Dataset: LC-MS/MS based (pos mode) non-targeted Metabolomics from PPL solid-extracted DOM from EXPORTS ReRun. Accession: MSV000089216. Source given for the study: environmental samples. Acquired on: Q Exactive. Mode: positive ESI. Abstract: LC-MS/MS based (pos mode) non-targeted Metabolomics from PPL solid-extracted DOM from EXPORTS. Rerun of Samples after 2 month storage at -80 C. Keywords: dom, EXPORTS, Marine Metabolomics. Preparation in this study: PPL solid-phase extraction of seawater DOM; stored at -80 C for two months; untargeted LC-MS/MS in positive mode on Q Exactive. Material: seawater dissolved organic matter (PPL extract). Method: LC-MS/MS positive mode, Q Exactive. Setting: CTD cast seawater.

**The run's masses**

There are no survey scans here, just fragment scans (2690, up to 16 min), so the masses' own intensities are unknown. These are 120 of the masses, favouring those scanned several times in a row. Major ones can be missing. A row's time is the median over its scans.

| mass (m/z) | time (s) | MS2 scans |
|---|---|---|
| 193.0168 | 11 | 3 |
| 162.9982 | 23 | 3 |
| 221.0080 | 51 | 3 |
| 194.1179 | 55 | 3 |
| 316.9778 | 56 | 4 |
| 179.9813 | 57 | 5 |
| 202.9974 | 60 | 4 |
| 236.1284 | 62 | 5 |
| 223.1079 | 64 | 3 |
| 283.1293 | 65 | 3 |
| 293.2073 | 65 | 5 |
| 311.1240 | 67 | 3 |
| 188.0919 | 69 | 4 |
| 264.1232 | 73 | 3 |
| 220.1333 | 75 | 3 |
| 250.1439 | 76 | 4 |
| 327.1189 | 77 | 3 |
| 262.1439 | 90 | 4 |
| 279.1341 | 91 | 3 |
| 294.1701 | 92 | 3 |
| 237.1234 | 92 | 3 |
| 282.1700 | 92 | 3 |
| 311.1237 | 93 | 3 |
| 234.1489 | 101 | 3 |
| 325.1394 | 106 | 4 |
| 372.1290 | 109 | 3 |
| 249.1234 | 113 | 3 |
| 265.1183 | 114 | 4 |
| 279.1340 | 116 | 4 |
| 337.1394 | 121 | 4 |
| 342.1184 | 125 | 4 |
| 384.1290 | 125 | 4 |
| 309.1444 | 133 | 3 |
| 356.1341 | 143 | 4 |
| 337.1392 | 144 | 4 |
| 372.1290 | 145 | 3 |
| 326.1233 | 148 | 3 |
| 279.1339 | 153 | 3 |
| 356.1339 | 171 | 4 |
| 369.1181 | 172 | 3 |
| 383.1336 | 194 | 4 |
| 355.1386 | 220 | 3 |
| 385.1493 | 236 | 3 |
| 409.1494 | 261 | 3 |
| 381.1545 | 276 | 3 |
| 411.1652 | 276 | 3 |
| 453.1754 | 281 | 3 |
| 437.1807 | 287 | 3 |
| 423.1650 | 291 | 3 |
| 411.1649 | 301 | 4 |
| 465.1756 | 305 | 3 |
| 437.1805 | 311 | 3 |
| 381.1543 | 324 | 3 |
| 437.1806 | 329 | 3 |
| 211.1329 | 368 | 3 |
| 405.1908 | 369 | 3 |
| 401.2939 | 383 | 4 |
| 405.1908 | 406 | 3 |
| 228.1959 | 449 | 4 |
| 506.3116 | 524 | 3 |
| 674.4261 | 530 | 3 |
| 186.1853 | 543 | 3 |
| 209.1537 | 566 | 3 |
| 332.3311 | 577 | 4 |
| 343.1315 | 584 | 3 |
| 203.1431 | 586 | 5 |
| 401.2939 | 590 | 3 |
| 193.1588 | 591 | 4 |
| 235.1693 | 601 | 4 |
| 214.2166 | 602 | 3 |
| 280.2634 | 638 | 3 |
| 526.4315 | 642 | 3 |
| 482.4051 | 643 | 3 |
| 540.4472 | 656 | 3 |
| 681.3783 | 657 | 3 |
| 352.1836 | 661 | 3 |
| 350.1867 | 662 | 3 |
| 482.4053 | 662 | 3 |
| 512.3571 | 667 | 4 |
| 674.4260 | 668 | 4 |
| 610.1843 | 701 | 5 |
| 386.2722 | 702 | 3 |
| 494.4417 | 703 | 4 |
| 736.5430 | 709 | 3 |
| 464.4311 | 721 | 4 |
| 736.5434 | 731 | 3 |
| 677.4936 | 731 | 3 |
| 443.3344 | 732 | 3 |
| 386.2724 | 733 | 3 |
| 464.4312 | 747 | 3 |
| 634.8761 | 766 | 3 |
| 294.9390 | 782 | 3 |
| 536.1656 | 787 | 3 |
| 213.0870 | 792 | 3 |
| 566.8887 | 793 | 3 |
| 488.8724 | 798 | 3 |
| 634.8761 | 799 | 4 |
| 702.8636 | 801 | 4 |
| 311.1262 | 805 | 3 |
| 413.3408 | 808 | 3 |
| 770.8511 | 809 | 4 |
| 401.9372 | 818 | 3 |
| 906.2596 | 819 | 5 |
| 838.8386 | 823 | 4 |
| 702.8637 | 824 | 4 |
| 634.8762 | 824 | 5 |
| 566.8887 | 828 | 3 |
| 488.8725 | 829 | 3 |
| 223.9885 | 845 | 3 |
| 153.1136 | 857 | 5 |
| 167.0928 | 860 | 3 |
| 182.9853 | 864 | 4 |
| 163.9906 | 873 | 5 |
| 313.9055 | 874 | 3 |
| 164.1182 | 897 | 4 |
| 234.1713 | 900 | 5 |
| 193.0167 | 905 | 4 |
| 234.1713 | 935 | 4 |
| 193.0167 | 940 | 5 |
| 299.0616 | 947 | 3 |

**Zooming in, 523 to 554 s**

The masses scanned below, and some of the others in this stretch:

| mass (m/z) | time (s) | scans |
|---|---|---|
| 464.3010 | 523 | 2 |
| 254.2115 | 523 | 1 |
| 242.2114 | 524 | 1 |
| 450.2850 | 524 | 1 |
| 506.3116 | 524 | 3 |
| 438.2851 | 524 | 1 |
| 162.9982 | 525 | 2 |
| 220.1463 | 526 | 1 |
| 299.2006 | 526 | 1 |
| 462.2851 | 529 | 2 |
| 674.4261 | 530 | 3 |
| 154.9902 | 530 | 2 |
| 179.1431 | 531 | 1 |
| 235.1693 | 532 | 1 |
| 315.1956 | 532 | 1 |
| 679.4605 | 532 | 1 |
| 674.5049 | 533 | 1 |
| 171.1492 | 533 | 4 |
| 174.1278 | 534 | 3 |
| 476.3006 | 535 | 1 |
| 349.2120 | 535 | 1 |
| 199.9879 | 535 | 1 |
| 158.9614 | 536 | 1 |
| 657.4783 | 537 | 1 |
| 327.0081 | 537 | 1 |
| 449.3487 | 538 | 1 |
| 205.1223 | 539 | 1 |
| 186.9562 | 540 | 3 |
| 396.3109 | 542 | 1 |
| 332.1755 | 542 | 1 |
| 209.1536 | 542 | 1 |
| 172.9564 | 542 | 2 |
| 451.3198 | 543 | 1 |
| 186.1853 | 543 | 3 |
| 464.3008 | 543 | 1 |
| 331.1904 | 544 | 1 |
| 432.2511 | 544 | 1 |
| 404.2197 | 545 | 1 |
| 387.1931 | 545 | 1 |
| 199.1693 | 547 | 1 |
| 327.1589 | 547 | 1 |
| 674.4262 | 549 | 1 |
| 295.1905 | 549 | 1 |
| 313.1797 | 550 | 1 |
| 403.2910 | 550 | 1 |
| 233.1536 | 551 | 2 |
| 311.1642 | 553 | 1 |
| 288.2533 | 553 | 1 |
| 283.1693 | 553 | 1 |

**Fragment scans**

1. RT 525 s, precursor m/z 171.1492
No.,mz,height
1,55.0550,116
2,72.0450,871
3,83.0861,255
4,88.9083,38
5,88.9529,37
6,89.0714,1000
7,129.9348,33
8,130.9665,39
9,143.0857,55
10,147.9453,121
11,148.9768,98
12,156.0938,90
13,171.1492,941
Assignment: Ion C9H19N2O+, likely [M+H]+ of C9H18N2O; structure open.
Peak assignments: 55.0550 = C4H7+; 72.0450 = C3H6NO+; 83.0861 = C6H11+; 89.0714 = C3H9N2O+; 171.1492 = precursor
Possible structures for C9H18N2O [M+H]+ (probability): 3-Cyclohexyl-1,1-dimethylurea, CN(C)C(=O)NC1CCCCC1: 0.14; something else: 0.86

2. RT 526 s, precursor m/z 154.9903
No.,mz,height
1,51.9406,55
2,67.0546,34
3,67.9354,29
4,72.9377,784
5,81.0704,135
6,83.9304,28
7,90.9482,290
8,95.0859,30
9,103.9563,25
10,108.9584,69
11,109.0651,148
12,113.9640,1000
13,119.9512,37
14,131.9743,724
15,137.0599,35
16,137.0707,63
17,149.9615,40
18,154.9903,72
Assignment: Reads as inorganic or metal-containing ion.

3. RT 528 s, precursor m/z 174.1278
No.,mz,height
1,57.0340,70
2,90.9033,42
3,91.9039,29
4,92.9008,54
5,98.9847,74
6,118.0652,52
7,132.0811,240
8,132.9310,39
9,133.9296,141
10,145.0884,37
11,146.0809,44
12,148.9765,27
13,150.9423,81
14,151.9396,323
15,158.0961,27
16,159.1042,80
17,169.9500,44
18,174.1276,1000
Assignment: The ion is C12H16N+.

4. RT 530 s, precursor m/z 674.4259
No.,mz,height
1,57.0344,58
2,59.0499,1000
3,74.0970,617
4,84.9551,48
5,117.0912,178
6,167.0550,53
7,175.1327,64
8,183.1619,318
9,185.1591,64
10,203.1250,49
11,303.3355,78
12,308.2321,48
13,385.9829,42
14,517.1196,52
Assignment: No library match. Formula: undetermined. Small ions: 117.0912 C6H13O2+, 74.0970 C4H12N+.

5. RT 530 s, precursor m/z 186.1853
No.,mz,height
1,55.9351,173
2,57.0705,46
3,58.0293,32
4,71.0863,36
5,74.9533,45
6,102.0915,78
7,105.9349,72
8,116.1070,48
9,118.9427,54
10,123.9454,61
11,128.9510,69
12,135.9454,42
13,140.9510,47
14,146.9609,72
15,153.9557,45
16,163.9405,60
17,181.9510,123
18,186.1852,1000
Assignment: The ion is C11H24NO+.

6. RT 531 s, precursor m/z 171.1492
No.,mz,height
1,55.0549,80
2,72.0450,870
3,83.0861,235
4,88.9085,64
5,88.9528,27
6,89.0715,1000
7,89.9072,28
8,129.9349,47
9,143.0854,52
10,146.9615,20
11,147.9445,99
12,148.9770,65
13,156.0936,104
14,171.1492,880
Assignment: Tentatively 3-Cyclohexyl-1,1-dimethylurea, CN(C)C(=O)NC1CCCCC1 (C9H18N2O, [M+H]+).
Peak assignments: 55.0549 = C4H7+; 72.0450 = C3H6NO+; 83.0861 = C6H11+; 89.0715 = C3H9N2O+; 171.1492 = precursor
Possible structures for C9H18N2O [M+H]+ (probability): 3-Cyclohexyl-1,1-dimethylurea, CN(C)C(=O)NC1CCCCC1: 0.55; something else: 0.45

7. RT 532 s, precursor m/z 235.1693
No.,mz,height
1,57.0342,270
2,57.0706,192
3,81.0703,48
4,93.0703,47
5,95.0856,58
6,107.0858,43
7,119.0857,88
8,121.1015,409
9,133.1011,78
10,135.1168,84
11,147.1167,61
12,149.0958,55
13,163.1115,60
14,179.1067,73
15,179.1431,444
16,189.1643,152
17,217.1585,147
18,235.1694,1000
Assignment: Ion C15H23O2+, likely [M+H]+ of C15H22O2; structure open.
Peak assignments: 57.0342 = C3H5O+; 57.0706 = C4H9+; 81.0703 = C6H9+; 93.0703 = C7H9+; 95.0856 = C7H11+; 107.0858 = C8H11+; 119.0857 = C9H11+; 121.1015 = C9H13+; 133.1011 = C10H13+; 135.1168 = C10H15+; 147.1167 = C11H15+; 149.0958 = C10H13O+; 163.1115 = C11H15O+; 179.1067 = C11H15O2+; 179.1431 = C12H19O+; 189.1643 = C14H21+; 217.1585 = C15H21O+; 235.1694 = precursor

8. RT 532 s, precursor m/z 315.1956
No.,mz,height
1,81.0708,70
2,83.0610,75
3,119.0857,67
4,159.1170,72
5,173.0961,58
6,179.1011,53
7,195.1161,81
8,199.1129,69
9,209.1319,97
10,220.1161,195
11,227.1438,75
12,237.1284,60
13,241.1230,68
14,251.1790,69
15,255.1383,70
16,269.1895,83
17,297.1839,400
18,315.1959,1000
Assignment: The ion is C20H27O3+.

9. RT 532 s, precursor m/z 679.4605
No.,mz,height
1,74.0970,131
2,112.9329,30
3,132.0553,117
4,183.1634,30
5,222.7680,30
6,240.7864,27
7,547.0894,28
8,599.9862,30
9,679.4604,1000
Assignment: The ion is C33H68NaO12+. This ion alone may not settle the call.

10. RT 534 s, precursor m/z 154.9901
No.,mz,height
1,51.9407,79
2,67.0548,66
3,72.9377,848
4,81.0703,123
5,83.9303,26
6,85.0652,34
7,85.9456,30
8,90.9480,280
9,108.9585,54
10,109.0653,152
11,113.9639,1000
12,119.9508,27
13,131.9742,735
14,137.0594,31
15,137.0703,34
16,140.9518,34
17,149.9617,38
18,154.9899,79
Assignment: Reads as inorganic or metal-containing ion.

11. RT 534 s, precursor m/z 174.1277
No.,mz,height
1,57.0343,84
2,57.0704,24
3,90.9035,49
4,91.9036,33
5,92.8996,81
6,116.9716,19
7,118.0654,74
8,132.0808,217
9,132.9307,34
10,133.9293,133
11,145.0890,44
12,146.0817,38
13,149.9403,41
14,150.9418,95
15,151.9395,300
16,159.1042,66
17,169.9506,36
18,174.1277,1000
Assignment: The ion is C12H16N+.

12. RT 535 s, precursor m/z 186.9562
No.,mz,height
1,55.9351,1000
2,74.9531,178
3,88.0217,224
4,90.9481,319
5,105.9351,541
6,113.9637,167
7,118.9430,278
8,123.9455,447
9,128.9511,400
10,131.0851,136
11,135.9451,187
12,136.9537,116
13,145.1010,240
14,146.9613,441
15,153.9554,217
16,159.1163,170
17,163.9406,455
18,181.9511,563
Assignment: Reads as inorganic or metal-containing ion.

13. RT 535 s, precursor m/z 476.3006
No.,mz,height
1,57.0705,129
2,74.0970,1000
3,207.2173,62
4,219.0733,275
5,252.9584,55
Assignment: Best ion formula, uncertain: C27H42NO6+.
Peak assignments: 57.0705 = C4H9+; 74.0970 = C4H12N+
Possible structures for C27H38O6 [M+NH4]+ (probability): prednisolone tebutate, CC(C)(C)CC(=O)OCC(=O)C1(O)CCC2C3CCC4=CC(=O)C=CC4(C)C3C(O)CC21C: 0.10; something else: 0.90

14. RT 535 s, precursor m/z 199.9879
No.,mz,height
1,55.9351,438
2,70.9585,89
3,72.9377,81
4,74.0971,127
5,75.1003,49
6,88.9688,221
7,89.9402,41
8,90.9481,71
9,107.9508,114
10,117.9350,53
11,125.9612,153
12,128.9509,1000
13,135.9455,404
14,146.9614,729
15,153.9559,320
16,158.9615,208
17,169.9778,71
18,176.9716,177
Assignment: Reads as inorganic or metal-containing ion.

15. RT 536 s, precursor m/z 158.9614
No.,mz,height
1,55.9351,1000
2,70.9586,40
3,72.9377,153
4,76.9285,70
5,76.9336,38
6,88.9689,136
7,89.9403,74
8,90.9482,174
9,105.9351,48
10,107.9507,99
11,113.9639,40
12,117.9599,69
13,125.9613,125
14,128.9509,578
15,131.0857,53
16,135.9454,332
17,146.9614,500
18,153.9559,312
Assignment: Reads as salt cluster ion.

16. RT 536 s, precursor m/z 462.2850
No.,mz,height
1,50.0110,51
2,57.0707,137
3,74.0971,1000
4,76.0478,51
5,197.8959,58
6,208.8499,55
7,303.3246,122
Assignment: Best ion formula, uncertain: C26H40NO6+. This scan alone may not settle the call.
Peak assignments: 57.0707 = C4H9+; 74.0971 = C4H12N+

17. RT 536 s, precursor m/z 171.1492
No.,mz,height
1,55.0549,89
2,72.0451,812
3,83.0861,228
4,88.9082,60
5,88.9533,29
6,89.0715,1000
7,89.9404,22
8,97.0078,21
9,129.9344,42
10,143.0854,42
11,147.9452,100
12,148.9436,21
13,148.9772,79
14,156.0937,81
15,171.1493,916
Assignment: Ion C9H19N2O+, likely [M+H]+ of C9H18N2O; structure open.
Peak assignments: 55.0549 = C4H7+; 72.0451 = C3H6NO+; 83.0861 = C6H11+; 89.0715 = C3H9N2O+; 171.1493 = precursor
Possible structures for C9H18N2O [M+H]+ (probability): 3-Cyclohexyl-1,1-dimethylurea, CN(C)C(=O)NC1CCCCC1: 0.14; something else: 0.86

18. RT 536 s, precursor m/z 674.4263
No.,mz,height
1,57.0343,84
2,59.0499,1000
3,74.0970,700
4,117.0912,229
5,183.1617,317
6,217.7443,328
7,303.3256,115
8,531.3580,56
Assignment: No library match. Formula: undetermined. Small ions: 117.0912 C6H13O2+, 74.0970 C4H12N+.

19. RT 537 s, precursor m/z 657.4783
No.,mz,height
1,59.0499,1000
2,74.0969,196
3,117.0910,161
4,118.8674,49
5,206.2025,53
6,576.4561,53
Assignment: PPG (11), CC(O)COC(C)COC(C)COC(C)COC(C)COC(C)COC(C)COC(C)COC(C)COC(C)COC(C)CO; C33H68O12, [M+H]+. No standard was run. Likely class: Organooxygen compounds.
Peak assignments: 59.0499 = C3H7O+; 117.0910 = C6H13O2+
Possible structures for C33H68O12 [M+H]+ (probability): PPG (11), CC(O)COC(C)COC(C)COC(C)COC(C)COC(C)COC(C)COC(C)COC(C)COC(C)COC(C)CO: 0.95; something else: 0.05

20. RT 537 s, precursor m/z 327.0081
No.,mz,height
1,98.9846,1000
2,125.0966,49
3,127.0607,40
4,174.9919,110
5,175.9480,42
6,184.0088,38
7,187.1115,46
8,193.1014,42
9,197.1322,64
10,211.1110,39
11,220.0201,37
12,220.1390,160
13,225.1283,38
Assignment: Ion C9H19Cl3O4P+, likely [M+H]+ of C9H18Cl3O4P; structure open.

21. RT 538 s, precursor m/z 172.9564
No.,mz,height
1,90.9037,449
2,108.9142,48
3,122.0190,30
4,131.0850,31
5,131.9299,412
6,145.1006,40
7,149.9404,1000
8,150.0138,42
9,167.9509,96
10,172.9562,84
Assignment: Reads as inorganic or metal-containing ion.

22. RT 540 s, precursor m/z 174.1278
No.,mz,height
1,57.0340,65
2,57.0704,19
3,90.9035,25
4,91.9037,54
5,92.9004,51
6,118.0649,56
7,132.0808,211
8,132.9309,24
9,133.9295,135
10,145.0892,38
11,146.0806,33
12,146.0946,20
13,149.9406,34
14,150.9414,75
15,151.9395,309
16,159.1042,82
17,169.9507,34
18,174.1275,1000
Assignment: The ion is C12H16N+.

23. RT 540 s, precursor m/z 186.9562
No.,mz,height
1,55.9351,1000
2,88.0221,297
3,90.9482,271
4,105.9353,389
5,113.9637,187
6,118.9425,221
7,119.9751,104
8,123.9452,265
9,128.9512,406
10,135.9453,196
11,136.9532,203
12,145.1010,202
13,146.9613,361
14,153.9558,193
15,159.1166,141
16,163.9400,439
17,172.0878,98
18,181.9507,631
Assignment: Reads as inorganic or metal-containing ion.

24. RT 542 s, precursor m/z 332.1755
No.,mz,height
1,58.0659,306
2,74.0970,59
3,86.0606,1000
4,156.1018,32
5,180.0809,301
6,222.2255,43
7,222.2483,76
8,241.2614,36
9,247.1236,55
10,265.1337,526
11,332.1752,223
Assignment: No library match. Formula: undetermined. Small ions: 86.0606 C4H8NO+, 74.0970 C4H12N+.

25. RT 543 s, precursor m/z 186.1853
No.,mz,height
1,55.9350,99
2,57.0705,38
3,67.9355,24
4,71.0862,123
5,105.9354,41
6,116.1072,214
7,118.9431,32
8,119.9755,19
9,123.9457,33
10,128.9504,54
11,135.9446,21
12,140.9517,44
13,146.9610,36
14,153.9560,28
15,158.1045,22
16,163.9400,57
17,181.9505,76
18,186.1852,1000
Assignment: Ion C11H24NO+, likely [M+H]+ of C11H23NO; structure open.

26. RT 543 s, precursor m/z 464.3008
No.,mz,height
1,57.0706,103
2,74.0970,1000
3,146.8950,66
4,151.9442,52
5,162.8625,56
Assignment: Best ion formula, uncertain: C26H42NO6+.
Peak assignments: 57.0706 = C4H9+

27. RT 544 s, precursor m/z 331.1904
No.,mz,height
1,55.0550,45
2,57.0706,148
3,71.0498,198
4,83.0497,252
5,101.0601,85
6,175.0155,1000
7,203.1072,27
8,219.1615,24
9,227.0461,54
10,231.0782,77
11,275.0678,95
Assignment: Best ion formula, uncertain: C20H27O4+. Some main peaks are unassigned, so the spectrum may be mixed.

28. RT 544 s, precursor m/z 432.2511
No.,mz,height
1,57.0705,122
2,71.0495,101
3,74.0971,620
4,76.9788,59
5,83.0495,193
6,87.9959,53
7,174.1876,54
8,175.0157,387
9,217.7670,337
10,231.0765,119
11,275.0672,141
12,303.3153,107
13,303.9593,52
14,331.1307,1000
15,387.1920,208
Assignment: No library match. Ranked ion formulas (unconfirmed): C21H39NO6P+, score 0.49. Small ions: 83.0495 C5H7O+, 74.0971 C4H12N+, 71.0495 C4H7O+, 57.0705 C4H9+.

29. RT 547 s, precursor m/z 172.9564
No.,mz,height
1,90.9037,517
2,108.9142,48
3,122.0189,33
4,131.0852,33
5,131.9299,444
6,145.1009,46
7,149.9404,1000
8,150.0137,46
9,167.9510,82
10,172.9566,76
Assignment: Reads as inorganic or metal-containing ion.

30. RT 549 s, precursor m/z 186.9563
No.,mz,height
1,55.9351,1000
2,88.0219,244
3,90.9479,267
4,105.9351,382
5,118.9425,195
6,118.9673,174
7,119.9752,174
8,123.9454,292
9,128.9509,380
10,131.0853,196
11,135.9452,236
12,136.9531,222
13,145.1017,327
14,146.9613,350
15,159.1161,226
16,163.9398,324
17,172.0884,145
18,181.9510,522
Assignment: Reads as inorganic or metal-containing ion.

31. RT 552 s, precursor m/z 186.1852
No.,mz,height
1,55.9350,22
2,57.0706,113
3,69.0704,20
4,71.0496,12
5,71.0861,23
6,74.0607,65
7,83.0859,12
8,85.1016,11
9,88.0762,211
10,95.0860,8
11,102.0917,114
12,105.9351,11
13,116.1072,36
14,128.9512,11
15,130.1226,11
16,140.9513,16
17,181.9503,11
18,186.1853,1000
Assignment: [M+H]+ of C11H23NO; probably undecanamide, CCCCCCCCCCC(N)=O or a near isomer. Likely class: Fatty Acyls.
Peak assignments: 57.0706 = C4H9+; 69.0704 = C5H9+; 71.0496 = C4H7O+; 71.0861 = C5H11+; 74.0607 = C3H8NO+; 83.0859 = C6H11+; 85.1016 = C6H13+; 88.0762 = C4H10NO+; 95.0860 = C7H11+; 102.0917 = C5H12NO+; 116.1072 = C6H14NO+; 130.1226 = C7H16NO+; 186.1853 = precursor

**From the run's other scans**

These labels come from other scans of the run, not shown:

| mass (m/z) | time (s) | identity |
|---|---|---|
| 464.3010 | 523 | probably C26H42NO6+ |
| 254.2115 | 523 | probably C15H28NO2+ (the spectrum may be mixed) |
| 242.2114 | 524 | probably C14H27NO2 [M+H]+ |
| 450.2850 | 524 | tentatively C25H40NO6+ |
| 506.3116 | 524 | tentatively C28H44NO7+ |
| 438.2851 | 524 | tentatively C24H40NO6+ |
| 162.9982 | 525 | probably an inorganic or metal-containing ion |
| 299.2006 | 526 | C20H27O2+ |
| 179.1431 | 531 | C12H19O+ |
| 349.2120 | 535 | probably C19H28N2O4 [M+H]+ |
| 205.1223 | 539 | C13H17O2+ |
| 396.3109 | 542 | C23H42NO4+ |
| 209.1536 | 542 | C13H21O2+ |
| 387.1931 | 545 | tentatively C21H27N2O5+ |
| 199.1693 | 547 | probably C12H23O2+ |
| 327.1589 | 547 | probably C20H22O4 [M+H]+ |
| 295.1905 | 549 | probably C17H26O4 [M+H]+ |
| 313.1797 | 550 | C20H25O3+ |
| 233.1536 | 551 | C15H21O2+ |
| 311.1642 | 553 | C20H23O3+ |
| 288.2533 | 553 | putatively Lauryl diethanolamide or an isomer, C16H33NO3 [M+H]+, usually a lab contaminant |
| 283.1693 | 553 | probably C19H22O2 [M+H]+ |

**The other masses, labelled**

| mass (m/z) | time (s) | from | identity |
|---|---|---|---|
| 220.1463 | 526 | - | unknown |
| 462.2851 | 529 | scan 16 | tentatively C26H40NO6+ |
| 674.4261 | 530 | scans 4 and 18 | unknown |
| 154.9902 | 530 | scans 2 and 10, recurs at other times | probably an inorganic or metal-containing ion (perhaps background, or a peak's tail) |
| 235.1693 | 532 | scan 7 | probably C15H22O2 [M+H]+ |
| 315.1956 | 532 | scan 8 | probably C20H27O3+ |
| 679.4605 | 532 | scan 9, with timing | probably [M+Na]+ of the molecule that gives 657.4783 (PPG (11)), usually a lab contaminant |
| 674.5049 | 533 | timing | probably [M+NH4]+ of the molecule that gives 657.4783 (PPG (11)), usually a lab contaminant |
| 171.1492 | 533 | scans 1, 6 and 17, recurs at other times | tentatively 3-Cyclohexyl-1,1-dimethylurea, C9H18N2O [M+H]+ (perhaps background, or a peak's tail) |
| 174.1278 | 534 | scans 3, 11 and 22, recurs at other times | probably C12H16N+ (perhaps background, or a peak's tail) |
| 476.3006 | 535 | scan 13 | tentatively C27H42NO6+ |
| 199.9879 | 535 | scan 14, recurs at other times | probably an inorganic or metal-containing ion (perhaps background, or a peak's tail) |
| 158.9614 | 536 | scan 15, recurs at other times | probably a salt cluster ion (perhaps background, or a peak's tail) |
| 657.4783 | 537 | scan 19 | PPG (11), C33H68O12 [M+H]+, usually a lab contaminant |
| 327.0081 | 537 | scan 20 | probably C9H18Cl3O4P [M+H]+ |
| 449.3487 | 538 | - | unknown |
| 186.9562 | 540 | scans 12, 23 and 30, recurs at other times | probably an inorganic or metal-containing ion (perhaps background, or a peak's tail) |
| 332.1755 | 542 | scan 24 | unknown |
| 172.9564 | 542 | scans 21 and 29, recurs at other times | probably an inorganic or metal-containing ion (perhaps background, or a peak's tail) |
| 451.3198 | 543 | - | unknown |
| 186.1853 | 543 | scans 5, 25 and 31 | likely undecanamide or an isomer, C11H23NO [M+H]+ |
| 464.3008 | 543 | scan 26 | tentatively C26H42NO6+ |
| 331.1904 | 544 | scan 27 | tentatively C20H27O4+ (the spectrum may be mixed) |
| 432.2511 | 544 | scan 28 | unknown |
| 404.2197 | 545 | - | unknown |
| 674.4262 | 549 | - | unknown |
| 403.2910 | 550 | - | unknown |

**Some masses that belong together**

- At 537 s, 3 masses probably come from one molecule, PPG (11) (C33H68O12), usually a lab contaminant: 657.4783 [M+H]+, 679.4605 [M+Na]+ and 674.5049 [M+NH4]+.